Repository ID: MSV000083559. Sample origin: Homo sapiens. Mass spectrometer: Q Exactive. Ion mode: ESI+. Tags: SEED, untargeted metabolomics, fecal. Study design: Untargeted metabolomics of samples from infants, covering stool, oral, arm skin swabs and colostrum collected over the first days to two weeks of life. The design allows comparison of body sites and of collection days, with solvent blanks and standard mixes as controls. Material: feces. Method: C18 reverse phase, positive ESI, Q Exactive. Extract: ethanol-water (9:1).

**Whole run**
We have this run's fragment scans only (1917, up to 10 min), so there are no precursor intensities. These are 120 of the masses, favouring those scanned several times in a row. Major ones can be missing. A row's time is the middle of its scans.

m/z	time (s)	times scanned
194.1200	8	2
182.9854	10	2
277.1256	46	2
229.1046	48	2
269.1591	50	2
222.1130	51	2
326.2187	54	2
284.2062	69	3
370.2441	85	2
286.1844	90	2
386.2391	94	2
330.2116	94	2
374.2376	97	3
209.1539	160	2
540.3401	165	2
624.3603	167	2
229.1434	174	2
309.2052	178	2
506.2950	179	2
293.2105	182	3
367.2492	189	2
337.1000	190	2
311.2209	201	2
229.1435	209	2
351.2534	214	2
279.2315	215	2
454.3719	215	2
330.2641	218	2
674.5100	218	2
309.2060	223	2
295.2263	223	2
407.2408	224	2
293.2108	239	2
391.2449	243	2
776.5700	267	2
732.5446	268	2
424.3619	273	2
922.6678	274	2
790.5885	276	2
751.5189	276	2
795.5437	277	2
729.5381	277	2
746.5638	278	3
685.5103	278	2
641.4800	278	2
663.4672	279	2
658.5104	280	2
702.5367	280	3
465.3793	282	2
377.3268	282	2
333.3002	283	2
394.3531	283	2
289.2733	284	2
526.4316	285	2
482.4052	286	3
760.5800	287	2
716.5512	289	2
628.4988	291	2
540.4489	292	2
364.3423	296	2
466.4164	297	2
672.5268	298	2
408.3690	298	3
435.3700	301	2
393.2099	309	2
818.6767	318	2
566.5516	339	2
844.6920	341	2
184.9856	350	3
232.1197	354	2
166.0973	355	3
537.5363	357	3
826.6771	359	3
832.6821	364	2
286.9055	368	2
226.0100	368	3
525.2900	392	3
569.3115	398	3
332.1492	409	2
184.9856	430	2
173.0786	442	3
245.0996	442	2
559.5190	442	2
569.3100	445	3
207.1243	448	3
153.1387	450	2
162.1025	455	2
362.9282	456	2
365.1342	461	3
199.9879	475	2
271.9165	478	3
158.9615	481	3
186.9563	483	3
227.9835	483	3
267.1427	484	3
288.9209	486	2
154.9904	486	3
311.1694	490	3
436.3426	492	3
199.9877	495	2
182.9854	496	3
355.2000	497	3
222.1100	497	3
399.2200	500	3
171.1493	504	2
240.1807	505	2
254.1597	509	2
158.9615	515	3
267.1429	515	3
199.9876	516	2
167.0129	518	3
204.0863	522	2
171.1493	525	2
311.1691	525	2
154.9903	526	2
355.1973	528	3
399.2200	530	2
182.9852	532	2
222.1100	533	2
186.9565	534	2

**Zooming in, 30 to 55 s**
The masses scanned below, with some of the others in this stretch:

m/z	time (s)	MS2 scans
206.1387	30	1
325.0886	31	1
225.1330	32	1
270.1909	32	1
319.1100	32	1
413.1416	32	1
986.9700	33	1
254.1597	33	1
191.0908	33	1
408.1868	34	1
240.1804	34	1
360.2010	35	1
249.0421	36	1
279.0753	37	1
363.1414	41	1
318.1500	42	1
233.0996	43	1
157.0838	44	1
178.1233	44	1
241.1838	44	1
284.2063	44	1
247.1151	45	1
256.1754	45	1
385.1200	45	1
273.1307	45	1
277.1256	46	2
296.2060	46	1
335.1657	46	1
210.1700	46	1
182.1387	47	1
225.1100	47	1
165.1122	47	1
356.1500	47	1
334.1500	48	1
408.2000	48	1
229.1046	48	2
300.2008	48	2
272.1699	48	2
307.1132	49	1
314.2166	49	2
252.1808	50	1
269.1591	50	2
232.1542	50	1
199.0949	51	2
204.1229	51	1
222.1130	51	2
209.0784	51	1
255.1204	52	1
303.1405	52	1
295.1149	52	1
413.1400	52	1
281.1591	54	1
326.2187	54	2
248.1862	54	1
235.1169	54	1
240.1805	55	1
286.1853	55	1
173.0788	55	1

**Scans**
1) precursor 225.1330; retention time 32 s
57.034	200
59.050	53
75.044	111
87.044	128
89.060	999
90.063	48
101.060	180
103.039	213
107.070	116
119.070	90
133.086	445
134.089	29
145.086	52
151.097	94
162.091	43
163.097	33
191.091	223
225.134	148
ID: Ion C9H21O6+, likely [M+H]+ of C9H20O6; structure open.
Ranked candidates for C9H20O6 [M+H]+:
  0.10 3-[2-[2-(2-hydroxyethoxy)ethoxy]ethoxy]propane-1,2-diol, OCCOCCOCCOCC(O)CO
  0.10 OCCOCCOCC(O)COCCO
  0.04 2-[2,3-bis(2-hydroxyethoxy)propoxy]ethanol, OCCOCC(COCCO)OCCO
  0.76 something else
Peak assignments:
  57.034 C3H5O+
  59.050 C3H7O+
  75.044 C3H7O2+
  87.044 C4H7O2+
  89.060 C4H9O2+
  101.060 C5H9O2+
  103.039 C4H7O3+
  107.070 C4H11O3+
  119.070 C5H11O3+
  145.086 C7H13O3+
  151.097 C6H15O4+ (loss of C3H6O2)
  191.091 C8H15O5+
  225.134 precursor

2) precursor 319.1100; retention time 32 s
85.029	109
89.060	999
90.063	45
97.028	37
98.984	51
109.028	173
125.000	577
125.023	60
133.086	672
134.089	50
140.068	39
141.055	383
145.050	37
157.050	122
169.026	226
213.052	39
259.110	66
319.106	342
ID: By mass alone: 89.060 C4H9O2+, 85.029 C4H5O2+. Possible markers: 89.060 (polyethylene glycol unit). Tentative formulas, best first: C10H20N2NaO8+, score 0.10. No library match.

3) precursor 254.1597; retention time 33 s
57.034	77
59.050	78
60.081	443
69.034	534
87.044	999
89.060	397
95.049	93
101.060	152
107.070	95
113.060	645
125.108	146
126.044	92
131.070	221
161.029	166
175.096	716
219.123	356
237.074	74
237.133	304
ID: Composition C10H24NO6+; not identified further. This scan alone may not settle the call.
Peak assignments:
  57.034 C3H5O+
  59.050 C3H7O+
  69.034 C4H5O+
  87.044 C4H7O2+
  89.060 C4H9O2+
  95.049 C6H7O+
  101.060 C5H9O2+
  107.070 C4H11O3+
  113.060 C6H9O2+
  131.070 C6H11O3+
  175.096 C8H15O4+
  219.123 C10H19O5+ (loss of H2O + NH3)
  237.133 C10H21O6+ (loss of NH3)

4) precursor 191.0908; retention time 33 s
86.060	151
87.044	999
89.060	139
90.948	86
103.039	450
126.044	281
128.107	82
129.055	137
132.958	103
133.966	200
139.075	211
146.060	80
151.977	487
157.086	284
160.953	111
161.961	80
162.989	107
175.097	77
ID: Best ion formula, uncertain: C8H15O5+.

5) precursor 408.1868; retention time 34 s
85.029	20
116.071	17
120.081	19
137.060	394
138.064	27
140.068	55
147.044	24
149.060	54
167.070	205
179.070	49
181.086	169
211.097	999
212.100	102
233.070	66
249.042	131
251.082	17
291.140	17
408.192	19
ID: Ion C17H30NO10+, likely [M+NH4]+ of C17H26O10; structure open.
Ranked candidates for C17H26O10 [M+NH4]+:
  0.14 Todatriol glucoside, COc1cc(CC(O)COC2OC(CO)C(O)C(O)C2O)cc(O)c1OC
  0.06 COc1cc(CC(O)CO)cc(OC)c1OC1OC(CO)C(O)C(O)C1O
  0.04 COc1cc(CC(O)COC2OC(CO)C(O)C(O)C2O)cc(OC)c1O
  0.76 something else
Peak assignments:
  137.060 C8H9O2+
  149.060 C9H9O2+
  167.070 C9H11O3+
  179.070 C10H11O3+
  181.086 C10H13O3+
  211.097 C11H15O4+

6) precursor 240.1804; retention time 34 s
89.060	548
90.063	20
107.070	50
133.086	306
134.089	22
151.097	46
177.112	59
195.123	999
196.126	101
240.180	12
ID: [M+NH4]+ of C10H22O5, probably 3,6,9,12-Tetraoxatetradecan-1-ol, CCOCCOCCOCCOCCO.
Ranked candidates for C10H22O5 [M+NH4]+:
  0.73 3,6,9,12-Tetraoxatetradecan-1-ol, CCOCCOCCOCCOCCO
  0.27 something else
Peak assignments:
  89.060 C4H9O2+
  107.070 C4H11O3+ from *OCCOCCO
  151.097 C6H15O4+ from *OCCOCCOCCO
  195.123 C8H19O5+ (loss of C2H7N)
  240.180 precursor

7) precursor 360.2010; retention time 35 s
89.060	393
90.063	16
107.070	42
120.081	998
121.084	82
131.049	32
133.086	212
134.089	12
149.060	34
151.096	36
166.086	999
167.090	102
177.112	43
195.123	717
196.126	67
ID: Tentative formulas, best first: C17H30NO7+, score 0.76. Under C17H30NO7+: peaks explained: 195.123 C8H19O5+, 166.086 C9H12NO2+, 107.070 C4H11O3+, 89.060 C4H9O2+. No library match.

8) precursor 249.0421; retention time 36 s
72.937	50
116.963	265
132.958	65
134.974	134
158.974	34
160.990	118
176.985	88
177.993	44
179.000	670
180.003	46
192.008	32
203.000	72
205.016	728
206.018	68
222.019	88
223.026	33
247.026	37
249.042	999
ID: Tentative formulas, best first: C9H13O6S+, score 0.32. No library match.

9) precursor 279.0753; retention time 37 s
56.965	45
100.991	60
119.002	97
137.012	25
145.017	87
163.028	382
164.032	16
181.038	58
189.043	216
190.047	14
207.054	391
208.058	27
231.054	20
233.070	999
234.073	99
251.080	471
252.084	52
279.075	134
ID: Likely metal adduct ion.

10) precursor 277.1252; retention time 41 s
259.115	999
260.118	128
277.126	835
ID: Ion C10H22NaO7+, likely [M+Na]+ of C10H22O7; structure open. This scan alone may not settle the call.
Peak assignments:
  259.115 C10H20NaO6+ (loss of H2O)
  277.126 precursor

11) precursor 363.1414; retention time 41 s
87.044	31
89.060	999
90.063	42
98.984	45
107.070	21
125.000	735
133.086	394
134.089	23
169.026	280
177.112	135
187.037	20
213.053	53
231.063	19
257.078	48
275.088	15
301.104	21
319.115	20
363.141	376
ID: Tentatively hexaethylene glycol monophosphate, O=P(O)(O)OCCOCCOCCOCCOCCOCCO (C12H27O10P, [M+H]+). Likely class: Organic phosphoric acids and derivatives.
Ranked candidates for C12H27O10P [M+H]+:
  0.65 hexaethylene glycol monophosphate, O=P(O)(O)OCCOCCOCCOCCOCCOCCO
  0.11 bis[2-[2-(2-hydroxyethoxy)ethoxy]ethyl] hydrogen phosphate, O=P(O)(OCCOCCOCCO)OCCOCCOCCO
  0.24 something else
Peak assignments:
  89.060 C4H9O2+
  98.984 H4O4P+
  125.000 C2H6O4P+
  169.026 C4H10O5P+
  213.053 C6H14O6P+
  257.078 C8H18O7P+
  363.141 precursor

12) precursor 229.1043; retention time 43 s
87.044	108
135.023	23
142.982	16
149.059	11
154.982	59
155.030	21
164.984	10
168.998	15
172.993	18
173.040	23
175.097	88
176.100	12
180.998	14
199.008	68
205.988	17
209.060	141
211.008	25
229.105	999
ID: Composition C9H18NaO5+; not identified further. This scan alone may not settle the call.

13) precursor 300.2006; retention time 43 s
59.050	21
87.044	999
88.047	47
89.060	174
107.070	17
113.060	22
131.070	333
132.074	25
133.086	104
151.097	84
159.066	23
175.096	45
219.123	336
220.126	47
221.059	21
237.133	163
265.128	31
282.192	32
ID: Tentatively Hexaethylene glycol, OCCOCCOCCOCCOCCOCCO (C12H26O7, [M+NH4]+).
Ranked candidates for C12H26O7 [M+NH4]+:
  0.59 Hexaethylene glycol, OCCOCCOCCOCCOCCOCCO
  0.41 something else
Peak assignments:
  87.044 C4H7O2+
  89.060 C4H9O2+
  131.070 C6H11O3+
  151.097 C6H15O4+
  219.123 C10H19O5+
  237.133 C10H21O6+

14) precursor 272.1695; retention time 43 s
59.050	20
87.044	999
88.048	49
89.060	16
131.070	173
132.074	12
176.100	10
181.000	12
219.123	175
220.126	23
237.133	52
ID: Comes out with scan 10, and the two masses fit one molecule, C10H22O7, as [M+Na]+ there and [M+NH4]+ here. That would make the ion C10H26NO7+.
Peak assignments:
  87.044 C4H7O2+
  131.070 C6H11O3+
  219.123 C10H19O5+ (loss of 2 H2O + NH3)
  237.133 C10H21O6+ (loss of H2O + NH3)

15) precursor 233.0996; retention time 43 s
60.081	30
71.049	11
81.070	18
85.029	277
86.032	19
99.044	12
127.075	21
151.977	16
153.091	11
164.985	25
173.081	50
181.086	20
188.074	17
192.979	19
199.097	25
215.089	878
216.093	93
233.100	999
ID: Ion C8H18NaO6+, likely [M+Na]+ of C8H18O6; structure open.
Peak assignments:
  85.029 C4H5O2+
  173.081 C8H13O4+
  215.089 C8H16NaO5+ (loss of H2O)
  233.100 precursor

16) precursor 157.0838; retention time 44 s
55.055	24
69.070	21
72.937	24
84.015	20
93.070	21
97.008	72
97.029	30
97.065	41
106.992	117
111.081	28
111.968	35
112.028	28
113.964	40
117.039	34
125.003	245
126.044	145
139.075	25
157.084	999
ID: Best ion formula, uncertain: C6H14NaO3+.

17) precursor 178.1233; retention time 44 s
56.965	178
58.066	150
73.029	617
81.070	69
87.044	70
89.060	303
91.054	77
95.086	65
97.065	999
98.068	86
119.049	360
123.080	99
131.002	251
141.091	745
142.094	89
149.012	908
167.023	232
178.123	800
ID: Ion C11H16NO+, likely [M]+ of C11H16NO; structure open. Much of the strong signal is not assigned to this ion.

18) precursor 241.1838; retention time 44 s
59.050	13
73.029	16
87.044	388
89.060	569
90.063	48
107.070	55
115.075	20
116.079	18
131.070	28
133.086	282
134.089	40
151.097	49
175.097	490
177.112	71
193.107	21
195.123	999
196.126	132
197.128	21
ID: [M+NH4]+ of C10H22O5, probably 3,6,9,12-Tetraoxatetradecan-1-ol, CCOCCOCCOCCOCCO. Likely class: Organooxygen compounds. The selected precursor is its M+1 isotope peak.

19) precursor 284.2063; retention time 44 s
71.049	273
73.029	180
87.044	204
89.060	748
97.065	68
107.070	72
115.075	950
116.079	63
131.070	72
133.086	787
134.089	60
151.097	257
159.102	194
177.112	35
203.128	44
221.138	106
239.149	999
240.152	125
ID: Tentatively 3,6,9,12,15-Pentaoxaheptadecan-1-ol, CCOCCOCCOCCOCCOCCO (C12H26O6, [M+NH4]+).
Ranked candidates for C12H26O6 [M+NH4]+:
  0.51 3,6,9,12,15-Pentaoxaheptadecan-1-ol, CCOCCOCCOCCOCCOCCO
  0.49 something else
Peak assignments:
  71.049 C4H7O+
  73.029 C3H5O2+
  87.044 C4H7O2+
  89.060 C4H9O2+
  97.065 C6H9O+
  107.070 C4H11O3+
  115.075 C6H11O2+
  131.070 C6H11O3+
  151.097 C6H15O4+
  203.128 C10H19O4+
  221.138 C10H21O5+
  239.149 C10H23O6+ (loss of C2H7N)

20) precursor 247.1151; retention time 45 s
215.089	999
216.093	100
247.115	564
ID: Best ion formula, uncertain: C9H20NaO6+. This scan alone may not settle the call.
Peak assignments:
  215.089 C8H16NaO5+ (loss of CH4O)
  247.115 precursor

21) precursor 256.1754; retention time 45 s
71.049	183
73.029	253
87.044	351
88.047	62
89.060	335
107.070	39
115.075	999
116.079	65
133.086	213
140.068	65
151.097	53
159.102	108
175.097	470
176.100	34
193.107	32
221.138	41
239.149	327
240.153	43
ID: Composition C10H26NO6+; not identified further. Another ion of the same compound would help confirm this.
Peak assignments:
  71.049 C4H7O+
  73.029 C3H5O2+
  87.044 C4H7O2+
  89.060 C4H9O2+
  115.075 C6H11O2+
  151.097 C6H15O4+
  159.102 C8H15O3+
  175.097 C8H15O4+
  221.138 C10H21O5+ (loss of H2O + NH3)
  239.149 C10H23O6+ (loss of NH3)

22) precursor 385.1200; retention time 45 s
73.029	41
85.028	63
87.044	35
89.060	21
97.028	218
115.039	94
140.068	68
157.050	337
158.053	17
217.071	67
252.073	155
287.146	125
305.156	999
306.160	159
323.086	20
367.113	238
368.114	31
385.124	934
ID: By mass alone: 115.039 C5H7O3+, 85.028 C4H5O2+. Formula: undetermined. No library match.

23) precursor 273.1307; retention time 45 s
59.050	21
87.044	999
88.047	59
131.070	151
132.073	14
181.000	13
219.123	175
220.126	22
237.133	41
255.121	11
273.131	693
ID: Best ion formula, uncertain: C11H22NaO6+.
Peak assignments:
  87.044 C4H7O2+
  131.070 C6H11O3+
  219.123 C10H19O5+ (loss of CH3NaO)
  237.133 C10H21O6+ (loss of CHNa)
  273.131 precursor

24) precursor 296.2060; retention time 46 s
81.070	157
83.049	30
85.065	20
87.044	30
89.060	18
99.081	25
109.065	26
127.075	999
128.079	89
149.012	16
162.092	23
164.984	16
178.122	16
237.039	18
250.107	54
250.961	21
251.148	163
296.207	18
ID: Neutral losses: C2H7N to 251.148. By mass alone: 81.070 C6H9+. Tentative formulas, best first: C13H30NO6+, score 0.49. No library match.

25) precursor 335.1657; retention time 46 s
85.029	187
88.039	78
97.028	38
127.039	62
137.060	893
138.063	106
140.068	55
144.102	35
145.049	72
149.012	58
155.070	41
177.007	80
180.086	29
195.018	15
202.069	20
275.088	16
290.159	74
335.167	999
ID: By mass alone: 88.039 C3H6NO2+, 85.029 C4H5O2+. Formula: undetermined. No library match.

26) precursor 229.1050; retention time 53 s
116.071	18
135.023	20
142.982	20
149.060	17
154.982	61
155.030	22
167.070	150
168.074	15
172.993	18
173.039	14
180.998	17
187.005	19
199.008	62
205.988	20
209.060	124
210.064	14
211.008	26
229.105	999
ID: Best ion formula, uncertain: C9H18NaO5+. This scan alone may not settle the call.

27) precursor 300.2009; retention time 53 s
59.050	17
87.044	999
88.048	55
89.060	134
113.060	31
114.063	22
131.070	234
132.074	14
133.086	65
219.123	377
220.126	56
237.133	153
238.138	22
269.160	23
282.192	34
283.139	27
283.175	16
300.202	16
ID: Tentatively Hexaethylene glycol, OCCOCCOCCOCCOCCOCCO (C12H26O7, [M+NH4]+).
Ranked candidates for C12H26O7 [M+NH4]+:
  0.60 Hexaethylene glycol, OCCOCCOCCOCCOCCOCCO
  0.40 something else
Peak assignments:
  87.044 C4H7O2+
  89.060 C4H9O2+
  131.070 C6H11O3+
  219.123 C10H19O5+
  237.133 C10H21O6+
  300.202 precursor

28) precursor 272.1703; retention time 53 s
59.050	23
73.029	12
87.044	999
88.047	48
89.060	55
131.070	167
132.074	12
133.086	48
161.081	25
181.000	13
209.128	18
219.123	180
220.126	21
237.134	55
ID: This mass peaks at the same time as that of scan 10, and together they fit one molecule, C10H22O7, as [M+Na]+ there and [M+NH4]+ here. So this ion is probably C10H26NO7+.
Peak assignments:
  87.044 C4H7O2+
  89.060 C4H9O2+
  131.070 C6H11O3+
  219.123 C10H19O5+ (loss of 2 H2O + NH3)
  237.134 C10H21O6+ (loss of H2O + NH3)

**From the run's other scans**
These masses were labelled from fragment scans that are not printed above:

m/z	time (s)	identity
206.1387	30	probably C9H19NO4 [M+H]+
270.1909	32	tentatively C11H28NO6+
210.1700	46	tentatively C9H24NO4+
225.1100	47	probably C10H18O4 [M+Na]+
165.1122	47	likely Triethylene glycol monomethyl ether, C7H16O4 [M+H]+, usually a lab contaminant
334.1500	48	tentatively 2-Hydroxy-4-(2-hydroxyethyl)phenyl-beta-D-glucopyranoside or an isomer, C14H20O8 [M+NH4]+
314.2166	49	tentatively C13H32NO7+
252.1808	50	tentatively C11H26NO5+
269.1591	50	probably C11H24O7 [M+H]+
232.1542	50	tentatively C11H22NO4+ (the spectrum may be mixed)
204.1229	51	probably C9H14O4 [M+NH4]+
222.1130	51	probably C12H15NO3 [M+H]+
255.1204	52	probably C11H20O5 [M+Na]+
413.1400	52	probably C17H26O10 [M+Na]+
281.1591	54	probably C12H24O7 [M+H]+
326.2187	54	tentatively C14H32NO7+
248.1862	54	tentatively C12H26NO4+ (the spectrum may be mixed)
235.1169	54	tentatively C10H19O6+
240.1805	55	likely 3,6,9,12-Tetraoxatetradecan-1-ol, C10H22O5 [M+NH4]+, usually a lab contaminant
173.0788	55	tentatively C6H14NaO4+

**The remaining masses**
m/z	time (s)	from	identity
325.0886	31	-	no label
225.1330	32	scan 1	probably C9H20O6 [M+H]+
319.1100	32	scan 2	no label
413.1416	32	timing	probably [M+Na]+ of the molecule that gives 408.1868 (C17H26O10)
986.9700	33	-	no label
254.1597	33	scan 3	probably C10H24NO6+
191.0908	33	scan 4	tentatively C8H15O5+
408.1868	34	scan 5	probably C17H26O10 [M+NH4]+
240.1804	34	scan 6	likely 3,6,9,12-Tetraoxatetradecan-1-ol, C10H22O5 [M+NH4]+, usually a lab contaminant
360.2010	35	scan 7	no label
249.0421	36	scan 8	no label
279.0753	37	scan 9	probably a metal adduct ion
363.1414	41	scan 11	tentatively hexaethylene glycol monophosphate, C12H27O10P [M+H]+, usually a lab contaminant
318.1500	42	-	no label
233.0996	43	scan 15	probably C8H18O6 [M+Na]+
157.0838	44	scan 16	tentatively C6H14NaO3+
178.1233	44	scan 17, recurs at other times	probably C11H16NO [M]+ (the spectrum may be mixed) (perhaps background, or a peak's tail)
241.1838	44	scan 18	perhaps an isotope peak of C10H26NO5+
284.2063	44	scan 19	tentatively 3,6,9,12,15-Pentaoxaheptadecan-1-ol, C12H26O6 [M+NH4]+, usually a lab contaminant
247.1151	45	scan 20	tentatively C9H20NaO6+
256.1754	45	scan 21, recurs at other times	probably C10H26NO6+ (perhaps background, or a peak's tail)
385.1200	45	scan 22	no label
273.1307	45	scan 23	tentatively C11H22NaO6+
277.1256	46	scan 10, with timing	probably [M+Na]+ of the molecule that gives 272.1699 (C10H22O7)
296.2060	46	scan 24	no label
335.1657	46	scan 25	no label
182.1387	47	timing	probably [M+NH4]+ of the molecule that gives 165.1122 (likely Triethylene glycol monomethyl ether), usually a lab contaminant
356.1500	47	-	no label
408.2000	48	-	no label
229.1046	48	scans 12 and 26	probably C9H18NaO5+
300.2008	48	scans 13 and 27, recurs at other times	tentatively Hexaethylene glycol, C12H26O7 [M+NH4]+, usually a lab contaminant (perhaps background, or a peak's tail)
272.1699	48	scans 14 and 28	probably C10H22O7 [M+NH4]+
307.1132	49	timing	probably [M+K]+ of the molecule that gives 269.1591 (C11H24O7)
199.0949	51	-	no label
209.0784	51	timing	probably [M+Na]+ of the molecule that gives 204.1229 (C9H14O4)
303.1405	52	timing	probably [M+Na]+ of the molecule that gives 281.1591 (C12H24O7)
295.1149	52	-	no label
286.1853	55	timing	probably [M+NH4]+ of the molecule that gives 269.1591 (C11H24O7)

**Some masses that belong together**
- At 34 s, 2 masses probably come from one molecule, C17H26O10: 408.1868 [M+NH4]+ and 413.1416 [M+Na]+.
- At 47 s, 2 masses probably come from one molecule, likely Triethylene glycol monomethyl ether (C7H16O4), usually a lab contaminant: 165.1122 [M+H]+ and 182.1387 [M+NH4]+.
- At 48 s, 2 masses probably come from one molecule, C10H22O7: 272.1699 [M+NH4]+ and 277.1256 [M+Na]+.
- At 50 s, 3 masses probably come from one molecule, C11H24O7: 269.1591 [M+H]+, 286.1853 [M+NH4]+ and 307.1132 [M+K]+.
- At 51 s, 2 masses probably come from one molecule, C9H14O4: 204.1229 [M+NH4]+ and 209.0784 [M+Na]+.
- At 54 s, 2 masses probably come from one molecule, C12H24O7: 281.1591 [M+H]+ and 303.1405 [M+Na]+.